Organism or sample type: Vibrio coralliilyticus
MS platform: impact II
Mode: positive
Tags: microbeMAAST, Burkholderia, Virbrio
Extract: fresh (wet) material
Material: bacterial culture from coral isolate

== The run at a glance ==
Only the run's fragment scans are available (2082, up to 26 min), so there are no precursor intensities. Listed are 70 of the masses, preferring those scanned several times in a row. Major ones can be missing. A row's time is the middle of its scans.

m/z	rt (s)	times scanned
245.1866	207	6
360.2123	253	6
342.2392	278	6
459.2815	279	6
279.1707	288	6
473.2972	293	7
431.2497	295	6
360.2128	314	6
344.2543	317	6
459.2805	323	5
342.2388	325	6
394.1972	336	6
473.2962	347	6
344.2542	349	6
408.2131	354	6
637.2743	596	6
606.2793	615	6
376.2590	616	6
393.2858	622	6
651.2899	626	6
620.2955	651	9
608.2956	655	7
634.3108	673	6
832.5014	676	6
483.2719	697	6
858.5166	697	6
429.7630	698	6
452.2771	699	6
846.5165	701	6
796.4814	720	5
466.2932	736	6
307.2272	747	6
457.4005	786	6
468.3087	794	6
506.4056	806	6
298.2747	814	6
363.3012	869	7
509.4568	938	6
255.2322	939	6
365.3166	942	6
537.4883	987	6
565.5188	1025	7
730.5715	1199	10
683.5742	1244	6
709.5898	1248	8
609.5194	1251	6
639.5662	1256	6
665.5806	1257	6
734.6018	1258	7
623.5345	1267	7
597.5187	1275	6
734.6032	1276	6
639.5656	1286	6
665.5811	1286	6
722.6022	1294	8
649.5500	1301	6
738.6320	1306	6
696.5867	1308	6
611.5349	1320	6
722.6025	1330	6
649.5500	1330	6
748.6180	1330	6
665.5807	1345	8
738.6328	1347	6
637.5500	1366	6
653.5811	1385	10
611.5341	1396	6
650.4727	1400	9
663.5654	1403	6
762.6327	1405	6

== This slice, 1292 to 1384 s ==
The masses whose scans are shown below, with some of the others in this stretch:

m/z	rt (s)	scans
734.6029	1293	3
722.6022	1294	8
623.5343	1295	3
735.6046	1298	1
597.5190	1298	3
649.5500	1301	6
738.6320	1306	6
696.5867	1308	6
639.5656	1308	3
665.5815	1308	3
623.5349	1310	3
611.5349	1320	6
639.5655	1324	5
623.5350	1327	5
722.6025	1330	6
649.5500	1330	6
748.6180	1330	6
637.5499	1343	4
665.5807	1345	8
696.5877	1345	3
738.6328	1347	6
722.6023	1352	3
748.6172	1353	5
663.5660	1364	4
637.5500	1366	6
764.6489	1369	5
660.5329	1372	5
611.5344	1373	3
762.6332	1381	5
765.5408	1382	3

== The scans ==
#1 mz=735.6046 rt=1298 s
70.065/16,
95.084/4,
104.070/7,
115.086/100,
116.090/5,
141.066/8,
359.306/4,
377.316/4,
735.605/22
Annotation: Ranked ion formulas (unconfirmed): C40H83N2O9+, score 0.14; C40H84N2O7P+, score 0.11. By mass alone: 115.086 C5H11N2O+, 104.070 C4H10NO2+, 70.065 C4H8N+. Possible markers: 70.065 (proline immonium).

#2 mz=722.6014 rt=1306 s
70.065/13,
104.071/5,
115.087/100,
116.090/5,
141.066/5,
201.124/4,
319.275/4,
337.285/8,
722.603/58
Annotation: Ranked ion formulas (unconfirmed): C42H80N3O6+, score 0.20. By mass alone: 115.087 C5H11N2O+, 70.065 C4H8N+.

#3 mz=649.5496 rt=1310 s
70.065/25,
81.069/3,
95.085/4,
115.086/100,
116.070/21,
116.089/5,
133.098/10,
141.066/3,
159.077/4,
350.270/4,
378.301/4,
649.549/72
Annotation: Tentatively CCCCCCC=CCCCCCCCC(=O)OC(C=CCCCCCCCC)CCCCCCC(=O)NC(CCCN)C(=O)O or a related isomer (C39H72N2O5, [M+H]+). Confidence 0.52.
Chance of each structure for C39H72N2O5 [M+H]+:
28% CCCCCCC=CCCCCCCCC(=O)OC(C=CCCCCCCCC)CCCCCCC(=O)NC(CCCN)C(=O)O
72% other
Fragment ions:
649.549 = C39H73N2O5+ precursor
378.301 = C23H40NO3+
350.270 = C21H36NO3+
159.077 = C6H11N2O3+
133.098 = C5H13N2O2+
116.070 = C5H10NO2+
115.086 = C5H11N2O+
95.085 = C7H11+
70.065 = C4H8N+

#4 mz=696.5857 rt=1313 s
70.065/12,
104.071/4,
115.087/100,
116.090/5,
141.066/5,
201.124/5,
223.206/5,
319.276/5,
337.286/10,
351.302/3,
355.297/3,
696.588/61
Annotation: Tentative composition C40H78N3O6+. Confidence 0.64.
Fragment ions:
696.588 = C40H78N3O6+ precursor
337.286 = C20H37N2O2+
319.276 = C20H35N2O+
223.206 = C15H27O+
201.124 = C9H17N2O3+
141.066 = C6H9N2O2+
115.087 = C5H11N2O+
70.065 = C4H8N+

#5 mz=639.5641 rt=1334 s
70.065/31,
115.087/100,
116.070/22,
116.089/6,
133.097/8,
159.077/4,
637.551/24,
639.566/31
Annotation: Likely formula C38H74N2O5 ([M+H]+, ion C38H75N2O5+). Confidence 0.97. Likely class: Carboxylic acids and derivatives.
Chance of each structure for C38H74N2O5 [M+H]+:
8% CCCCCCCCCCCCCCCCC(=O)OC(CCCCCCCCCCCCC)CC(=O)NC(CCCN)C(=O)O (in silico)
3% CCCCCCCCCCCCCCCCC(=O)OC(CCCCCCCC)CCCCCCC(=O)NC(CCCN)C(=O)O
3% CC(C)CCCCCCCCCCCCCC(=O)OC(CCCCCCCCCCC(C)C)CC(=O)NC(CCCN)C(=O)O (in silico)
86% other
Fragment ions:
639.566 = C38H75N2O5+ precursor
159.077 = C6H11N2O3+
133.097 = C5H13N2O2+
116.070 = C5H10NO2+
115.087 = C5H11N2O+
70.065 = C4H8N+

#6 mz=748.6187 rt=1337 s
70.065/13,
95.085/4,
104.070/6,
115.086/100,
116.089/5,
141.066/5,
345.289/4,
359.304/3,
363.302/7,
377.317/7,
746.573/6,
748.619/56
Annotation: By mass alone: 115.086 C5H11N2O+, 104.070 C4H10NO2+, 70.065 C4H8N+.

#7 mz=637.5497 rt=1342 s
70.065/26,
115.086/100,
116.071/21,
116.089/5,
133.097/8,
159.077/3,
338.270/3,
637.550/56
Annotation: Likely formula C38H72N2O5 ([M+H]+, ion C38H73N2O5+). Confidence 0.94.
Chance of each structure for C38H72N2O5 [M+H]+:
12% CCCCCCCCC=CCCCCCCCC(=O)OC(CCCCCCC)CCCCCCC(=O)NC(CCCN)C(=O)O
4% CCCCCCC=CCCCCCCCC(=O)OC(CCCCCCCC)CCCCCCCC(=O)NC(CCCN)C(=O)O
4% CCCCCCCCC=CCCCCCCCC(=O)OC(CCCCCCCCCCCC)CC(=O)NC(CCCN)C(=O)O (in silico)
3% CCCCCCCCC=CCCCCCCCCCC(=O)OC(CCCCCC)CCCCCC(=O)NC(CCCN)C(=O)O
77% other
Fragment ions:
637.550 = C38H73N2O5+ precursor
133.097 = C5H13N2O2+
116.071 = C5H10NO2+
115.086 = C5H11N2O+
70.065 = C4H8N+

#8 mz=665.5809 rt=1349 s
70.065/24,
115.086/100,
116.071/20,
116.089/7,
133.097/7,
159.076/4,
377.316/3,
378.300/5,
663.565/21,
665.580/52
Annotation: Tentatively CCCCCCCCCC=CCCCCCCCCCC(=O)OC(CCCCCC)CCCCCCC(=O)NC(CCCN)C(=O)O or a related isomer (C40H76N2O5, [M+H]+). This scan alone may not settle the call. Confidence 0.51.
Fragment ions:
665.580 = C40H77N2O5+ precursor
378.300 = C23H40NO3+
133.097 = C5H13N2O2+
116.071 = C5H10NO2+
115.086 = C5H11N2O+
70.065 = C4H8N+

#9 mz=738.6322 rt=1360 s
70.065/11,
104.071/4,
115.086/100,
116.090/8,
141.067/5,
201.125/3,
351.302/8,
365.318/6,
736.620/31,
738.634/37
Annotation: By mass alone: 115.086 C5H11N2O+, 70.065 C4H8N+.

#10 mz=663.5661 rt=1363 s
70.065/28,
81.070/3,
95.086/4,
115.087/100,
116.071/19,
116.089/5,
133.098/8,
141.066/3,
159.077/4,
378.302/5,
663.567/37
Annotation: Likely formula C40H74N2O5 ([M+H]+, ion C40H75N2O5+). Confidence 0.96.
Chance of each structure for C40H74N2O5 [M+H]+:
8% CCCCCCCC=CCCCCCCCC(=O)OC(C=CCCCCCCCC)CCCCCCC(=O)NC(CCCN)C(=O)O
4% CCCCCC=CCC=CCCCCCCCC(=O)OC(CCCCCCCC)CCCCCCCC(=O)NC(CCCN)C(=O)O
3% CCCCCC=CCC=CCCCCCCCCCCCC(=O)OC(CCCCCC)CCCCCC(=O)NC(CCCN)C(=O)O
85% other
Fragment ions:
663.567 = C40H75N2O5+ precursor
378.302 = C23H40NO3+
133.098 = C5H13N2O2+
116.071 = C5H10NO2+
115.087 = C5H11N2O+
95.086 = C7H11+
70.065 = C4H8N+

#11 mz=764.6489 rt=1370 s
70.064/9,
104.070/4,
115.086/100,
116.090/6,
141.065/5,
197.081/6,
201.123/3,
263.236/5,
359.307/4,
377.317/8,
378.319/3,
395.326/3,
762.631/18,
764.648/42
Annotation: By mass alone: 115.086 C5H11N2O+, 70.064 C4H8N+.

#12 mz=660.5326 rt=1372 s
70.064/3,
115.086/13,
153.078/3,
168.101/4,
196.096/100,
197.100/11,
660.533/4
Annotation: Tentative composition C44H70NO3+. Confidence 0.62.
Chance of each structure for C44H69NO3 [M+H]+:
10% COc1c(C)c(CC=C(C)CCC=C(C)CCC=C(C)CCC=C(C)CCC=C(C)CCC=C(C)CCC=C(C)C)c(O)c(OC)c1N (in silico)
5% CNc1c(O)c(C)c(CC=C(C)CCC=C(C)CCC=C(C)CCC=C(C)CCC=C(C)CCC=C(C)CCC=C(C)C)c(O)c1OC (in silico)
85% other
Fragment ions:
660.533 = C44H70NO3+ precursor
196.096 = C10H14NO3+

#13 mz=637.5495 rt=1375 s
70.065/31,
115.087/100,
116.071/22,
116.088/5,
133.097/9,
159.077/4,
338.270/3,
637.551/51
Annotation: Likely formula C38H72N2O5 ([M+H]+, ion C38H73N2O5+). Confidence 0.94.
Chance of each structure for C38H72N2O5 [M+H]+:
12% CCCCCCCCC=CCCCCCCCC(=O)OC(CCCCCCC)CCCCCCC(=O)NC(CCCN)C(=O)O
4% CCCCCCC=CCCCCCCCC(=O)OC(CCCCCCCC)CCCCCCCC(=O)NC(CCCN)C(=O)O
4% CCCCCCCCC=CCCCCCCCC(=O)OC(CCCCCCCCCCCC)CC(=O)NC(CCCN)C(=O)O (in silico)
3% CCCCCCCCC=CCCCCCCCCCC(=O)OC(CCCCCC)CCCCCC(=O)NC(CCCN)C(=O)O
77% other
Fragment ions:
637.551 = C38H73N2O5+ precursor
133.097 = C5H13N2O2+
116.071 = C5H10NO2+
115.087 = C5H11N2O+
70.065 = C4H8N+

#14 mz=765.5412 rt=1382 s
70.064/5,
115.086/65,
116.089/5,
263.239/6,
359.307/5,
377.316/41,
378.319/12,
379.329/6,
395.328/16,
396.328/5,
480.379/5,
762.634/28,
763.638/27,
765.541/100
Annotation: Tentative composition C49H74NaO5+. Another ion of the same compound would help confirm this.

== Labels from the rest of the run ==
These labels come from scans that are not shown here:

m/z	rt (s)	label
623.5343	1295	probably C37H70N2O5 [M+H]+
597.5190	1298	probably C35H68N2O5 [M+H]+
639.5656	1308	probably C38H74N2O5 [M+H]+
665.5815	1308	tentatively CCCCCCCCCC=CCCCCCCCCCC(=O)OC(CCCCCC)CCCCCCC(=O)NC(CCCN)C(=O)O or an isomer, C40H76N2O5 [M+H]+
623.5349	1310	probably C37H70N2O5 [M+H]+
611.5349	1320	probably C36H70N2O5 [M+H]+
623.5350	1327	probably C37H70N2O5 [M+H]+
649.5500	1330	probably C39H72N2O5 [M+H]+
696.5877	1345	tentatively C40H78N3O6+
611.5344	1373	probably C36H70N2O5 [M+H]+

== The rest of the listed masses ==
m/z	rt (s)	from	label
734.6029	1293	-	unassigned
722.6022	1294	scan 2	unassigned
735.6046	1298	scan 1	unassigned
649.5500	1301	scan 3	tentatively CCCCCCC=CCCCCCCCC(=O)OC(C=CCCCCCCCC)CCCCCCC(=O)NC(CCCN)C(=O)O or an isomer, C39H72N2O5 [M+H]+
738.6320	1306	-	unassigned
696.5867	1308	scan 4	tentatively C40H78N3O6+
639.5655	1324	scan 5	probably C38H74N2O5 [M+H]+
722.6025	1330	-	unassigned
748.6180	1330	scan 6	unassigned
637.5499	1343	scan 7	probably C38H72N2O5 [M+H]+
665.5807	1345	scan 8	tentatively CCCCCCCCCC=CCCCCCCCCCC(=O)OC(CCCCCC)CCCCCCC(=O)NC(CCCN)C(=O)O or an isomer, C40H76N2O5 [M+H]+
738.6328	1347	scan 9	unassigned
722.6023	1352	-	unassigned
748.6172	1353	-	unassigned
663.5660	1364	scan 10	probably C40H74N2O5 [M+H]+
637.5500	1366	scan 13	probably C38H72N2O5 [M+H]+
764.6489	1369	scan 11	unassigned
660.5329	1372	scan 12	tentatively C44H70NO3+
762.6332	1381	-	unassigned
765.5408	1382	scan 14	tentatively C49H74NaO5+